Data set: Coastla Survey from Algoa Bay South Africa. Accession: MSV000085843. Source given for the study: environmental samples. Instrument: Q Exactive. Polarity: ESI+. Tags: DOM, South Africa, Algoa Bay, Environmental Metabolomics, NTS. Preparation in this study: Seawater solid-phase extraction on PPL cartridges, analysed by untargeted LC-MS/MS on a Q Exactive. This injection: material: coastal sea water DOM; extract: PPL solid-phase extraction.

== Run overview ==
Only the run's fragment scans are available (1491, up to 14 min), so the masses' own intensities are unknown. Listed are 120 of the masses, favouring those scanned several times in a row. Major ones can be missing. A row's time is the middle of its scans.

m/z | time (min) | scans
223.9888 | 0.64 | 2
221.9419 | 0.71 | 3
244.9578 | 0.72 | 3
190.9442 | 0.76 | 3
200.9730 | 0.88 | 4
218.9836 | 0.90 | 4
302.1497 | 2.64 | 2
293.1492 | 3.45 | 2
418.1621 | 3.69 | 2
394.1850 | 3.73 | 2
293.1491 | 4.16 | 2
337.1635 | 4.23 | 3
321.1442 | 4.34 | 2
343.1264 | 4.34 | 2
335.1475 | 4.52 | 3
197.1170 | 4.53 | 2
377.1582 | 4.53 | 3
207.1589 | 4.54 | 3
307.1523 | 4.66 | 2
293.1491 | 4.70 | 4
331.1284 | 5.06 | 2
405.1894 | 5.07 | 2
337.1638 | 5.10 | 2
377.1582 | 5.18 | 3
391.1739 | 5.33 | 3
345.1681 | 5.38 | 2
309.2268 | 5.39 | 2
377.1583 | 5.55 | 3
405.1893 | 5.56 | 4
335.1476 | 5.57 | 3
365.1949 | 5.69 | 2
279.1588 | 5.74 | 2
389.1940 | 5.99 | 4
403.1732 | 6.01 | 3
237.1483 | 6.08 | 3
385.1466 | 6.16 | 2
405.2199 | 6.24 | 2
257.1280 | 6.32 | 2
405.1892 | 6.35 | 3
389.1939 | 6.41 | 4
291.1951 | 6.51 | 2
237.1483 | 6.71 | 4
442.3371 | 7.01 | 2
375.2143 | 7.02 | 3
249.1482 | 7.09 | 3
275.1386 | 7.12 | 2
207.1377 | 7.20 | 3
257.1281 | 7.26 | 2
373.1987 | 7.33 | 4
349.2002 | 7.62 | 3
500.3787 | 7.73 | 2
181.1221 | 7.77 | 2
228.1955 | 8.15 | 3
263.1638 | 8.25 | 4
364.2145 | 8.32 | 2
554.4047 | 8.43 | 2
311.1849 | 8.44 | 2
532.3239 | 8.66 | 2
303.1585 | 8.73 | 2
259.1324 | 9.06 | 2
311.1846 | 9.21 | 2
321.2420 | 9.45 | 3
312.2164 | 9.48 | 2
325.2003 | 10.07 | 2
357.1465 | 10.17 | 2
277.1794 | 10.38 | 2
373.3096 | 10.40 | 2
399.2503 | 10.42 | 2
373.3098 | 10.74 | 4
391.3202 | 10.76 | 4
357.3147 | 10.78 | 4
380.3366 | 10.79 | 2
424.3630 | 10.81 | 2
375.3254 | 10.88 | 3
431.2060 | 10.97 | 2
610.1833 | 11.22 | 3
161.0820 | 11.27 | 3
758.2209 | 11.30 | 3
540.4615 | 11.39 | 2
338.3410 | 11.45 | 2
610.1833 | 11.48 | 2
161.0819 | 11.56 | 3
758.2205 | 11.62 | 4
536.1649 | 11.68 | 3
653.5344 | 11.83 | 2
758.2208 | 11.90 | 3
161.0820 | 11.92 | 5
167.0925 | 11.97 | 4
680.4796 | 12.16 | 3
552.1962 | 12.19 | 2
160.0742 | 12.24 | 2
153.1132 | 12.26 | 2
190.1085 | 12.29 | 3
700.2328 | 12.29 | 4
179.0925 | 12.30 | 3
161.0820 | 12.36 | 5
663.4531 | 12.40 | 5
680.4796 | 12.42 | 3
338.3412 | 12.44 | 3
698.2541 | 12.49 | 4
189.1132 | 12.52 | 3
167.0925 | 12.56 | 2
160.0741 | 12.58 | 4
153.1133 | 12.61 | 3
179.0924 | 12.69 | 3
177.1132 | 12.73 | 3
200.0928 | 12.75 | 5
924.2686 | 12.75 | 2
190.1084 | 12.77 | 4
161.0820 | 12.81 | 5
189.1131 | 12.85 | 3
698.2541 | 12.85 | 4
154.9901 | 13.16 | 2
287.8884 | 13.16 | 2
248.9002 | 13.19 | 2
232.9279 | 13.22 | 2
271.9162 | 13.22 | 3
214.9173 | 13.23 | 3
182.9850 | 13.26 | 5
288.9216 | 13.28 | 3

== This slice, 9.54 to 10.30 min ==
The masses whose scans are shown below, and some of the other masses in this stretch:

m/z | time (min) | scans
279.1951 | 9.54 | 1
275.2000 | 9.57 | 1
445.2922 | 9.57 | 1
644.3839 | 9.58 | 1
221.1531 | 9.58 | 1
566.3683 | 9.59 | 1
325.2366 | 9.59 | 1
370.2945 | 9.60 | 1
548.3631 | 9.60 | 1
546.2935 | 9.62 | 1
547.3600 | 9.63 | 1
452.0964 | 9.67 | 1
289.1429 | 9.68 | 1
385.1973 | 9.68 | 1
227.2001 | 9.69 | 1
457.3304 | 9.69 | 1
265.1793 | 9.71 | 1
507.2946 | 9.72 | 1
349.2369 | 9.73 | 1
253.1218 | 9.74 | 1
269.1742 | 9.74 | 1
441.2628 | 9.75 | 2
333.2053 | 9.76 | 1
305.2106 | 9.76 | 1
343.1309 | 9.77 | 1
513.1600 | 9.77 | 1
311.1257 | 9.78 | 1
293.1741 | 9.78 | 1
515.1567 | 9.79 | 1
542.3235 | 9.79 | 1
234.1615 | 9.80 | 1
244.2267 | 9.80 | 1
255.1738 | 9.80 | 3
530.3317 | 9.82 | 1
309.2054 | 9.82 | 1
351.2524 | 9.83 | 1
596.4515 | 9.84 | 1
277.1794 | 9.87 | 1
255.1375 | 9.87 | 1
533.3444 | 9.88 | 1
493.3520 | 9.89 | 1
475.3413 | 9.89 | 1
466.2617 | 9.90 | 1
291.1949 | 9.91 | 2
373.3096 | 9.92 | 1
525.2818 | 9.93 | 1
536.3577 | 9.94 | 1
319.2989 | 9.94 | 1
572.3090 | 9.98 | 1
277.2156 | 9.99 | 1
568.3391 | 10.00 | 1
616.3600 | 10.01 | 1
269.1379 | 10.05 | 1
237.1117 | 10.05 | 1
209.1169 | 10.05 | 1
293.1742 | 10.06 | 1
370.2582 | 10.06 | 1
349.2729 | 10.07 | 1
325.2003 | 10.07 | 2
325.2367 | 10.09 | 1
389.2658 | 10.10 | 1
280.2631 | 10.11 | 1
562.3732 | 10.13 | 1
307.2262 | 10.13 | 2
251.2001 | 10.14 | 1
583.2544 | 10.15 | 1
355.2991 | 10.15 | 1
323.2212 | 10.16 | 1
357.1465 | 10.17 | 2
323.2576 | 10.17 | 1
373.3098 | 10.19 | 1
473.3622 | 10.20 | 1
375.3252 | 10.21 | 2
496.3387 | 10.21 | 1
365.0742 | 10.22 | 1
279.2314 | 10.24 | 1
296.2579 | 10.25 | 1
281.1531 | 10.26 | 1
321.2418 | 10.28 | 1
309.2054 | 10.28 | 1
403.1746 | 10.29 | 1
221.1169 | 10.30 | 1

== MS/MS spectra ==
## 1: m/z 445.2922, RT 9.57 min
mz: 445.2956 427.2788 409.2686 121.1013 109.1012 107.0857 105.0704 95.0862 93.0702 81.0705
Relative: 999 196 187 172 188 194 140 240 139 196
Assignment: By mass alone: 109.1012 C8H13+, 107.0857 C8H11+, 105.0704 C8H9+, 95.0862 C7H11+, 93.0702 C7H9+, 81.0705 C6H9+. No confident formula. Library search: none.

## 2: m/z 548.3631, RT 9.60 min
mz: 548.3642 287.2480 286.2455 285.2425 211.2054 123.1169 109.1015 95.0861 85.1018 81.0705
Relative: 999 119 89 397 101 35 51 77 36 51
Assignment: Ion formula probably C24H54NO12+. This spectrum alone may not be enough to confirm it. Confidence 0.68.
Annotated peaks:
- 548.3642: precursor
- 285.2425: C17H33O3+
- 211.2054: C14H27O+
- 123.1169: C9H15+
- 109.1015: C8H13+
- 95.0861: C7H11+
- 85.1018: C6H13+
- 81.0705: C6H9+

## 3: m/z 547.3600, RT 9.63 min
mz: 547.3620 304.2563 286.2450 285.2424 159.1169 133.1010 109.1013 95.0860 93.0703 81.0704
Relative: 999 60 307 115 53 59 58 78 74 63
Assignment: By mass alone: 159.1169 C12H15+, 109.1013 C8H13+, 95.0860 C7H11+, 93.0703 C7H9+, 81.0704 C6H9+. No confident formula. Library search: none.

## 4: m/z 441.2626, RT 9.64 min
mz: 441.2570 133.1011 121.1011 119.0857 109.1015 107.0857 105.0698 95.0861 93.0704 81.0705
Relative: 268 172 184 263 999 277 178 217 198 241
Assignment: Ion formula probably C27H37O5+. Confidence 0.82.
Structure candidates for C27H36O5 [M+H]+, most likely first:
- 0.10 COC(=O)C1(C)CCCC2(C)C1CCC13C=C(C(C)C)C(CC21)C1C(=O)C2OC2C(=O)C13
- 0.03 COC1(C)C=C(C)C(C(C)=CC=CC=CC=CC2(C)C3OC(=O)C2(C)C(=O)C3C)OC1C
- 0.87 not listed
Annotated peaks:
- 119.0857: C9H11+
- 109.1015: C8H13+
- 107.0857: C8H11+
- 105.0698: C8H9+
- 95.0861: C7H11+
- 93.0704: C7H9+
- 81.0705: C6H9+

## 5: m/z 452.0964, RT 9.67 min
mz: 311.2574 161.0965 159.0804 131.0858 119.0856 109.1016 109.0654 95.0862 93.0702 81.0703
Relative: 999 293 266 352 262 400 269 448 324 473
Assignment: By mass alone: 159.0804 C11H11O+, 131.0858 C10H11+, 119.0856 C9H11+, 109.1016 C8H13+, 109.0654 C7H9O+, 95.0862 C7H11+, 93.0702 C7H9+, 81.0703 C6H9+. No confident formula. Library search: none.

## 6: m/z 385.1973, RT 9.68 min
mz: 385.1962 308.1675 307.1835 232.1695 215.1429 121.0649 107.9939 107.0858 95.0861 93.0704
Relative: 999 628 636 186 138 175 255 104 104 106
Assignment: By mass alone: 121.0649 C8H9O+, 107.0858 C8H11+, 95.0861 C7H11+, 93.0704 C7H9+. No confident formula. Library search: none.

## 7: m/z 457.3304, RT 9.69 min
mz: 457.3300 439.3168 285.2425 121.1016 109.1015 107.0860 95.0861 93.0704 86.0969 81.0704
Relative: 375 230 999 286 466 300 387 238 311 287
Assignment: By mass alone: 109.1015 C8H13+, 107.0860 C8H11+, 95.0861 C7H11+, 93.0704 C7H9+, 86.0969 C5H12N+, 81.0704 C6H9+. No confident formula. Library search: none.

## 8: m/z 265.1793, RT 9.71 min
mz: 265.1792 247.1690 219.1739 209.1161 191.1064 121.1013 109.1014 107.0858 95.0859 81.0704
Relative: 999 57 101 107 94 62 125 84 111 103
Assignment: Ion formula probably C16H25O3+. Confidence 0.86.
Annotated peaks:
- 265.1792: precursor
- 247.1690: C16H23O2+
- 219.1739: C15H23O+
- 191.1064: C12H15O2+
- 109.1014: C8H13+
- 107.0858: C8H11+
- 95.0859: C7H11+
- 81.0704: C6H9+

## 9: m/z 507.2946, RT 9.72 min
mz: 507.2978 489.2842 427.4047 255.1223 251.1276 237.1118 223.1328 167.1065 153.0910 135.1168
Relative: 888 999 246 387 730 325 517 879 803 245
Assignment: By mass alone: 135.1168 C10H15+. No confident formula. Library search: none.

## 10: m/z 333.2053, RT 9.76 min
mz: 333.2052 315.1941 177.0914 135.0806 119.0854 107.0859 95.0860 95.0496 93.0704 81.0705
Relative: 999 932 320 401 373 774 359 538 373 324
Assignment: The ion is C20H29O4+. Confidence 1.00.
Annotated peaks:
- 333.2052: precursor
- 177.0914: C11H13O2+
- 135.0806: C9H11O+
- 119.0854: C9H11+
- 107.0859: C8H11+
- 95.0860: C7H11+
- 95.0496: C6H7O+
- 93.0704: C7H9+
- 81.0705: C6H9+

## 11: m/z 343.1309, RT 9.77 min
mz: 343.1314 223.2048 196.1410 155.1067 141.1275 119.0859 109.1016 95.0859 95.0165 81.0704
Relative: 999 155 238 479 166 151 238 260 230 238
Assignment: By mass alone: 155.1067 C9H15O2+, 141.1275 C9H17O+, 119.0859 C9H11+, 109.1016 C8H13+, 95.0859 C7H11+, 81.0704 C6H9+. No confident formula. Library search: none.

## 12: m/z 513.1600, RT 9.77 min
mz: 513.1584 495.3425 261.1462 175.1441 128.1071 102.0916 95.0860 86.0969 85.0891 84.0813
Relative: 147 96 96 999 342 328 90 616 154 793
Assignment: By mass alone: 128.1071 C7H14NO+, 102.0916 C5H12NO+, 95.0860 C7H11+, 86.0969 C5H12N+, 84.0813 C5H10N+. No confident formula. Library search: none.

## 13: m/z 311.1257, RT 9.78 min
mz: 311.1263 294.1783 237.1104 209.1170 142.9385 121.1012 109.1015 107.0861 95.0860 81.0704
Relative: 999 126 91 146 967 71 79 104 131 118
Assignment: By mass alone: 109.1015 C8H13+, 107.0861 C8H11+, 95.0860 C7H11+, 81.0704 C6H9+. No confident formula. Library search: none.

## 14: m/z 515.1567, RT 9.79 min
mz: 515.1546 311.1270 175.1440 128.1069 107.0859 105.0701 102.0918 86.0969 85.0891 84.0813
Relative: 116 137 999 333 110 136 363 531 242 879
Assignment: By mass alone: 128.1069 C7H14NO+, 107.0859 C8H11+, 105.0701 C8H9+, 102.0918 C5H12NO+, 86.0969 C5H12N+, 84.0813 C5H10N+. No confident formula. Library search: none.

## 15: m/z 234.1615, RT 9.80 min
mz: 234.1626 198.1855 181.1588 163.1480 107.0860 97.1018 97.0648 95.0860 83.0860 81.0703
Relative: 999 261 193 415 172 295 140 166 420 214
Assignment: Tentatively 12-chlorododecanamide, NC(=O)CCCCCCCCCCCCl or a related isomer (C12H24ClNO, [M+H]+). Confidence 0.66.
Annotated peaks:
- 234.1626: precursor
- 198.1855: C12H24NO+
- 107.0860: C8H11+
- 97.1018: C7H13+
- 97.0648: C6H9O+
- 95.0860: C7H11+
- 83.0860: C6H11+
- 81.0703: C6H9+

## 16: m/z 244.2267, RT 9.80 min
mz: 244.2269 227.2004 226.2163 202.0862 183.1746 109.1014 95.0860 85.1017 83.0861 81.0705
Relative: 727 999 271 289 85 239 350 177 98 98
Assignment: Tentatively N-lauroylethanolamine, CCCCCCCCCCCC(=O)NCCO or a related isomer (C14H29NO2, [M+H]+). Confidence 0.51. Class: Organonitrogen compounds.
Annotated peaks:
- 244.2269: precursor
- 227.2004: C14H27O2+
- 226.2163: C14H28NO+
- 183.1746: C12H23O+
- 109.1014: C8H13+
- 95.0860: C7H11+
- 85.1017: C6H13+
- 83.0861: C6H11+
- 81.0705: C6H9+

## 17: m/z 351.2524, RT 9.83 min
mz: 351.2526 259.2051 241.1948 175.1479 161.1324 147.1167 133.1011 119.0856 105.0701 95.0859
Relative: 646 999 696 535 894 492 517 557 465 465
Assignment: Probably MG 18:4, C21H34O4, as [M+H]+. Confidence 0.72.
Annotated peaks:
- 351.2526: precursor
- 259.2051: C18H27O+
- 241.1948: C18H25+
- 175.1479: C13H19+
- 161.1324: C12H17+
- 147.1167: C11H15+
- 119.0856: C9H11+
- 105.0701: C8H9+
- 95.0859: C7H11+

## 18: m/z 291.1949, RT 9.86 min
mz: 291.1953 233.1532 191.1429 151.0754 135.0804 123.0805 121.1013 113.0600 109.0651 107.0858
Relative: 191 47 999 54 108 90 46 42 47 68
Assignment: The ion is C18H27O3+. Confidence 1.00.
Annotated peaks:
- 291.1953: precursor
- 233.1532: C15H21O2+
- 191.1429: C13H19O+
- 151.0754: C9H11O2+
- 135.0804: C9H11O+
- 123.0805: C8H11O+
- 113.0600: C6H9O2+
- 109.0651: C7H9O+
- 107.0858: C8H11+

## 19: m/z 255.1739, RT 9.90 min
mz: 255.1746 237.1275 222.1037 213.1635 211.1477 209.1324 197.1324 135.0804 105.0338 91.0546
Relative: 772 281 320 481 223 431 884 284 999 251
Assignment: The ion is C18H23O+. Confidence 0.99.
Annotated peaks:
- 255.1746: precursor
- 213.1635: C16H21+
- 211.1477: C16H19+
- 209.1324: C16H17+
- 197.1324: C15H17+
- 135.0804: C9H11O+
- 105.0338: C7H5O+
- 91.0546: C7H7+

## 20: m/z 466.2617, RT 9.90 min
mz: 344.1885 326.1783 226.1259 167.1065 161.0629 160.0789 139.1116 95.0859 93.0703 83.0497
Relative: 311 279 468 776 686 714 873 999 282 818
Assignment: Ranked ion formulas (unconfirmed): C25H40NO5S+ 0.89. Assuming C25H40NO5S+: assigned product ions: 344.1885 C17H30NO4S+, 326.1783 C17H28NO3S+, 226.1259 C12H20NOS+, 167.1065 C10H15O2+, 161.0629 C7H13O2S+, 160.0789 C7H14NOS+, 139.1116 C9H15O+, 95.0859 C7H11+, 93.0703 C7H9+, 83.0497 C5H7O+. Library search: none.

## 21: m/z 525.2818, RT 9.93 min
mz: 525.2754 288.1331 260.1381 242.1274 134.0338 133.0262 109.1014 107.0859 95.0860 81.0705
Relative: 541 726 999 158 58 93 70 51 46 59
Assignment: By mass alone: 109.1014 C8H13+, 107.0859 C8H11+, 81.0705 C6H9+. No confident formula. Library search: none.

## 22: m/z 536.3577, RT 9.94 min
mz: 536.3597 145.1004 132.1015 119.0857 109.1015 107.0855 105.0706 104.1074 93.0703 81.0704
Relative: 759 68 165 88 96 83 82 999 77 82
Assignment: Likely LDGCC 20:5, CCC=CCC=CCC=CCC=CCC=CCCCC(=O)OCC(O)COC(OCC[N+](C)(C)C)C(=O)[O-] or a close isomer (C30H49NO7, [M+H]+). Confidence 0.75.
Structure candidates for C30H49NO7 [M+H]+, most likely first:
- 0.23 LDGCC 20:5, CCC=CCC=CCC=CCC=CCC=CCCCC(=O)OCC(O)COC(OCC[N+](C)(C)C)C(=O)[O-]
- 0.77 not listed
Annotated peaks:
- 536.3597: precursor
- 132.1015: C6H14NO2+
- 119.0857: C9H11+
- 109.1015: C8H13+
- 107.0855: C8H11+
- 105.0706: C8H9+
- 104.1074: C5H14NO+
- 93.0703: C7H9+
- 81.0704: C6H9+

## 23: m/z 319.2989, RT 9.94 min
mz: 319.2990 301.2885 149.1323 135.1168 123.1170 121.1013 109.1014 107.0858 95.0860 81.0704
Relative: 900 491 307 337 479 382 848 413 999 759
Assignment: Likely formula C22H40O2 ([M+H-H2O]+, ion C22H39O+). Confidence 0.80. Class: Fatty Acyls.
Annotated peaks:
- 319.2990: precursor
- 301.2885: C22H37+
- 149.1323: C11H17+
- 135.1168: C10H15+
- 123.1170: C9H15+
- 109.1014: C8H13+
- 107.0858: C8H11+
- 95.0860: C7H11+
- 81.0704: C6H9+

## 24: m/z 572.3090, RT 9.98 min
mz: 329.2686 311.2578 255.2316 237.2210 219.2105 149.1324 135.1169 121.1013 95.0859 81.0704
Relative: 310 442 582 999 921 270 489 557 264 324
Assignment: Probably SQMG 16:1, C25H46O11S, as [M+NH4]+. Confidence 0.79.
Annotated peaks:
- 329.2686: C19H37O4+
- 311.2578: C19H35O3+
- 255.2316: C16H31O2+
- 237.2210: C16H29O+
- 219.2105: C16H27+
- 149.1324: C11H17+
- 135.1169: C10H15+
- 95.0859: C7H11+
- 81.0704: C6H9+

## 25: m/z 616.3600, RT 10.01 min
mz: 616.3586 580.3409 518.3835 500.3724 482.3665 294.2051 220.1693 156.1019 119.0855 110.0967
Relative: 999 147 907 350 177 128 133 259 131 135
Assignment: Precursor loses 2 H2O to 580.3409, H3PO4 to 518.3835. Ranked ion formulas (unconfirmed): C31H55NO9P+ 0.86. The first would be C31H54NO9P as [M+H]+. Assuming C31H55NO9P+: fragment formulas: 580.3409 C31H51NO7P+, 518.3835 C31H52NO5+, 220.1693 C14H22NO+, 156.1019 C8H14NO2+, 119.0855 C9H11+, 110.0967 C7H12N+. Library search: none.

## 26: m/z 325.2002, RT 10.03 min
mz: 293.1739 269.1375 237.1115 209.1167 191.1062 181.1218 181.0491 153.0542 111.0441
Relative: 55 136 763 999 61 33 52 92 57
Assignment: Likely formula C18H28O5 ([M+H]+, ion C18H29O5+). Confidence 0.84.
Annotated peaks:
- 209.1167: C12H17O3+
- 191.1062: C12H15O2+
- 181.0491: C9H9O4+
- 153.0542: C8H9O3+
- 111.0441: C6H7O2+

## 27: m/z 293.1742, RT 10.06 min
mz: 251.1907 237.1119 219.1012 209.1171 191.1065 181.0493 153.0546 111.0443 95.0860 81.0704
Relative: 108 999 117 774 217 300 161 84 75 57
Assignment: Likely formula C17H24O4 ([M+H]+, ion C17H25O4+). Confidence 0.82.
Annotated peaks:
- 237.1119: C13H17O4+
- 219.1012: C13H15O3+
- 209.1171: C12H17O3+
- 191.1065: C12H15O2+
- 181.0493: C9H9O4+
- 153.0546: C8H9O3+
- 111.0443: C6H7O2+
- 95.0860: C7H11+
- 81.0704: C6H9+

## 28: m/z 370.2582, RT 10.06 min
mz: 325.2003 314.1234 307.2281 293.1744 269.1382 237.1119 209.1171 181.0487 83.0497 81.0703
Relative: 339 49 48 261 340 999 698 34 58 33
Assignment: Ion formula probably C20H36NO5+.

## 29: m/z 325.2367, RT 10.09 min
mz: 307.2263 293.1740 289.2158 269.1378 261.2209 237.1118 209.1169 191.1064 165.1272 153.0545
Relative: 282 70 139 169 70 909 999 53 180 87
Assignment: Likely formula C19H32O4 ([M+H]+, ion C19H33O4+). Confidence 0.79.
Annotated peaks:
- 307.2263: C19H31O3+
- 289.2158: C19H29O2+
- 261.2209: C18H29O+
- 209.1169: C12H17O3+
- 165.1272: C11H17O+
- 153.0545: C8H9O3+

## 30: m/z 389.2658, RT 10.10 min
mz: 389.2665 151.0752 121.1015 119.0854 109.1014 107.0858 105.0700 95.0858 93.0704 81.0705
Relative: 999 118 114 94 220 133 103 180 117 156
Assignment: By mass alone: 119.0854 C9H11+, 109.1014 C8H13+, 107.0858 C8H11+, 105.0700 C8H9+, 95.0858 C7H11+, 93.0704 C7H9+, 81.0705 C6H9+. Ranked ion formulas (unconfirmed): C22H38NaO4+ 0.25. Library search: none.

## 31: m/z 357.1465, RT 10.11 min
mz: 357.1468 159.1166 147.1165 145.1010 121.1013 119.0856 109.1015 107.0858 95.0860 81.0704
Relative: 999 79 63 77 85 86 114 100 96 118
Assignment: By mass alone: 159.1166 C12H15+, 119.0856 C9H11+, 109.1015 C8H13+, 107.0858 C8H11+, 95.0860 C7H11+, 81.0704 C6H9+. No confident formula. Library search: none.

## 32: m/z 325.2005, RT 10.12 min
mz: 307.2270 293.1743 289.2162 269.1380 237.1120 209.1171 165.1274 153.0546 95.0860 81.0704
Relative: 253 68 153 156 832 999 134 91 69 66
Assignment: Ion formula probably C18H29O5+. Confidence 0.54.
Annotated peaks:
- 293.1743: C17H25O4+
- 269.1380: C14H21O5+
- 237.1120: C13H17O4+
- 209.1171: C12H17O3+
- 165.1274: C11H17O+
- 153.0546: C8H9O3+
- 95.0860: C7H11+
- 81.0704: C6H9+

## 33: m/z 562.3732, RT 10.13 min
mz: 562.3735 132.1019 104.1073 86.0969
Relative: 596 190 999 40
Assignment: Tentatively LDGCC 22:6, CCC=CCC=CCC=CCC=CCC=CCC=CCCC(=O)OCC(O)COC(OCC[N+](C)(C)C)C(=O)[O-] or a related isomer (C32H51NO7, [M+H]+). Confidence 0.67.
Annotated peaks:
- 562.3735: precursor
- 132.1019: C6H14NO2+
- 104.1073: C5H14NO+

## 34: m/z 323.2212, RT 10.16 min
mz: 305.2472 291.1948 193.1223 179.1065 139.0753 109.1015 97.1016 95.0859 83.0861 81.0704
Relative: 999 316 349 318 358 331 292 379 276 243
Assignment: Likely formula C19H30O4 ([M+H]+, ion C19H31O4+). Confidence 0.77.
Annotated peaks:
- 193.1223: C12H17O2+
- 179.1065: C11H15O2+
- 139.0753: C8H11O2+
- 109.1015: C8H13+
- 97.1016: C7H13+
- 95.0859: C7H11+
- 83.0861: C6H11+
- 81.0704: C6H9+

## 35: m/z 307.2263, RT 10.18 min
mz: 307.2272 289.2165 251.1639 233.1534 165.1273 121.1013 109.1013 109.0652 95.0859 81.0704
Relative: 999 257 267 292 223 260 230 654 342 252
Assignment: Elutes with scan 29, and together they fit one molecule, C19H32O4, as [M+H]+ there and [M+H-H2O]+ here. The ion is then C19H31O3+.
Annotated peaks:
- 307.2272: precursor
- 289.2165: C19H29O2+
- 251.1639: C15H23O3+
- 233.1534: C15H21O2+
- 165.1273: C11H17O+
- 109.1013: C8H13+
- 109.0652: C7H9O+
- 95.0859: C7H11+
- 81.0704: C6H9+

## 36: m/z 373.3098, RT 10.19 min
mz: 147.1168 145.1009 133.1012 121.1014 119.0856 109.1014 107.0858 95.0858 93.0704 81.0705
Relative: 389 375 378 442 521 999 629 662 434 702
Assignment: The ion is C25H41O2+. Confidence 1.00.
Annotated peaks:
- 147.1168: C11H15+
- 119.0856: C9H11+
- 109.1014: C8H13+
- 107.0858: C8H11+
- 95.0858: C7H11+
- 93.0704: C7H9+
- 81.0705: C6H9+

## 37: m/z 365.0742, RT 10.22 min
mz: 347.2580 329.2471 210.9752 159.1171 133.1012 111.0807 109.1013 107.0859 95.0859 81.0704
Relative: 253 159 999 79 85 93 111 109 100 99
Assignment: By mass alone: 159.1171 C12H15+, 111.0807 C7H11O+, 109.1013 C8H13+, 107.0859 C8H11+, 95.0859 C7H11+, 81.0704 C6H9+. Ranked ion formulas (unconfirmed): C12H18N2O9P+ 0.21; C18H22BrO3+ 0.16. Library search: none.

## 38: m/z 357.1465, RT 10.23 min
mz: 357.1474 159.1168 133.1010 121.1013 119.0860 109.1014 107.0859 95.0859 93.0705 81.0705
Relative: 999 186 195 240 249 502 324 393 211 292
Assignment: By mass alone: 159.1168 C12H15+, 119.0860 C9H11+, 109.1014 C8H13+, 107.0859 C8H11+, 95.0859 C7H11+, 93.0705 C7H9+, 81.0705 C6H9+. No confident formula. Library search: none.

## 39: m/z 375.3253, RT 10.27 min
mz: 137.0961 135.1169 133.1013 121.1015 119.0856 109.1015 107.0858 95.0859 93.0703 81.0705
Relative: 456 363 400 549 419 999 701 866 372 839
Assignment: The ion is C25H43O2+. Confidence 1.00.
Annotated peaks:
- 137.0961: C9H13O+
- 135.1169: C10H15+
- 119.0856: C9H11+
- 109.1015: C8H13+
- 107.0858: C8H11+
- 95.0859: C7H11+
- 93.0703: C7H9+
- 81.0705: C6H9+

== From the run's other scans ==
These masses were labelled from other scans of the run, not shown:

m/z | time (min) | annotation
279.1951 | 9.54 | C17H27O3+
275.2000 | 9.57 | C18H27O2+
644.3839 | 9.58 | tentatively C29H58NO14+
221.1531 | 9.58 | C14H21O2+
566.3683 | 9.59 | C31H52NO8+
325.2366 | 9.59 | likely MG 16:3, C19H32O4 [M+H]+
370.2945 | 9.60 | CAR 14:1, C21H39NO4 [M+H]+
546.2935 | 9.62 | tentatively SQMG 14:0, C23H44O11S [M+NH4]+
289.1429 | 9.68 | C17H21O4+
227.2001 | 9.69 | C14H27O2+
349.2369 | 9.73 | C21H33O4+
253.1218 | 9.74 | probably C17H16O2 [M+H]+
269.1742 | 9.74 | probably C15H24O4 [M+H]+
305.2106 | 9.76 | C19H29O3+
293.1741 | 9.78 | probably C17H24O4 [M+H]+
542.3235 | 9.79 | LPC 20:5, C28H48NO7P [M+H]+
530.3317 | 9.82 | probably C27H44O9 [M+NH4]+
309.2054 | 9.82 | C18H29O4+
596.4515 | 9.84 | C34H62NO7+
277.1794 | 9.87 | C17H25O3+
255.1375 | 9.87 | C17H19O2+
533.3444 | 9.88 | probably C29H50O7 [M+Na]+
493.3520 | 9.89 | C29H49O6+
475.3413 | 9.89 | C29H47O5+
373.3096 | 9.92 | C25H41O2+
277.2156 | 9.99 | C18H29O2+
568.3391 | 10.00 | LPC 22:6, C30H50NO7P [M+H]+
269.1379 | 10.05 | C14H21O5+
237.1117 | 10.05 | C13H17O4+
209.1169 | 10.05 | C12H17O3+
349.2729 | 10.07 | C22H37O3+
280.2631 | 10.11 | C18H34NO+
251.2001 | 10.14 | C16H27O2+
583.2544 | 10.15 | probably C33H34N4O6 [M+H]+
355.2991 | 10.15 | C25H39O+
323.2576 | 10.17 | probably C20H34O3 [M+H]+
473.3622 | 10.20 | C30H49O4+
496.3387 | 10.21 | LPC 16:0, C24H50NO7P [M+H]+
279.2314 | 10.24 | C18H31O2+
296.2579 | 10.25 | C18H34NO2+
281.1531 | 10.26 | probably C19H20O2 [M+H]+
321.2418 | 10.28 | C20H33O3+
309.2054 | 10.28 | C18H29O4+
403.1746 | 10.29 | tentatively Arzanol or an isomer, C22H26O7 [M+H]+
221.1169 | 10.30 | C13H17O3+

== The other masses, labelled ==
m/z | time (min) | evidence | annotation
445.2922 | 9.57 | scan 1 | unknown
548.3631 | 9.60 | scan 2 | tentatively C24H54NO12+
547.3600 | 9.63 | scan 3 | unknown
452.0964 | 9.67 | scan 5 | unknown
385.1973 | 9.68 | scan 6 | unknown
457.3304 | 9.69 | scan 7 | unknown
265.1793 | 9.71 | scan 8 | tentatively C16H25O3+
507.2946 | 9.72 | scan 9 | unknown
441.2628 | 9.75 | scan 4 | tentatively C27H37O5+
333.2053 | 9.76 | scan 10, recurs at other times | C20H29O4+ (perhaps background, or a peak's tail)
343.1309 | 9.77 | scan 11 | unknown
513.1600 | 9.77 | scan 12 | unknown
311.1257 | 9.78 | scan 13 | unknown
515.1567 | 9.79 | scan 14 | unknown
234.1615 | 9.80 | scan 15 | tentatively 12-chlorododecanamide or an isomer, C12H24ClNO [M+H]+
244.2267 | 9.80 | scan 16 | tentatively N-lauroylethanolamine or an isomer, C14H29NO2 [M+H]+
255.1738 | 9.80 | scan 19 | C18H23O+
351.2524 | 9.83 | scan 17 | likely MG 18:4, C21H34O4 [M+H]+
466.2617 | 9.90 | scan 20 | unknown
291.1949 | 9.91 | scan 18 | C18H27O3+
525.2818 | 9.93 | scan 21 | unknown
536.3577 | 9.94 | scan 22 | likely LDGCC 20:5 or an isomer, C30H49NO7 [M+H]+
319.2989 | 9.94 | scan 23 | probably C22H40O2 [M+H-H2O]+
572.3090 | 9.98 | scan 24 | likely SQMG 16:1, C25H46O11S [M+NH4]+
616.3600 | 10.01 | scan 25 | unknown
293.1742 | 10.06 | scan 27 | probably C17H24O4 [M+H]+
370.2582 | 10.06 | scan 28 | tentatively C20H36NO5+
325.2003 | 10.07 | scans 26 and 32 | probably C18H28O5 [M+H]+
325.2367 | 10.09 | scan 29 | probably C19H32O4 [M+H]+
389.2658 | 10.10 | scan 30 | unknown
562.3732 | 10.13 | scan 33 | tentatively LDGCC 22:6 or an isomer, C32H51NO7 [M+H]+
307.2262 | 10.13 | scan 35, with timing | probably [M+H-H2O]+ of the molecule that gives 325.2367 (C19H32O4)
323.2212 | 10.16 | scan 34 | probably C19H30O4 [M+H]+
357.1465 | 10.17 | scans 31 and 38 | unknown
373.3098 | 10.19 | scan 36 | C25H41O2+
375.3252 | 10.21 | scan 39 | C25H43O2+
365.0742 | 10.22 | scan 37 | unknown

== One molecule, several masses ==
- At 10.09 min, 2 masses probably come from one molecule, C19H32O4: 325.2367 [M+H]+ and 307.2262 [M+H-H2O]+.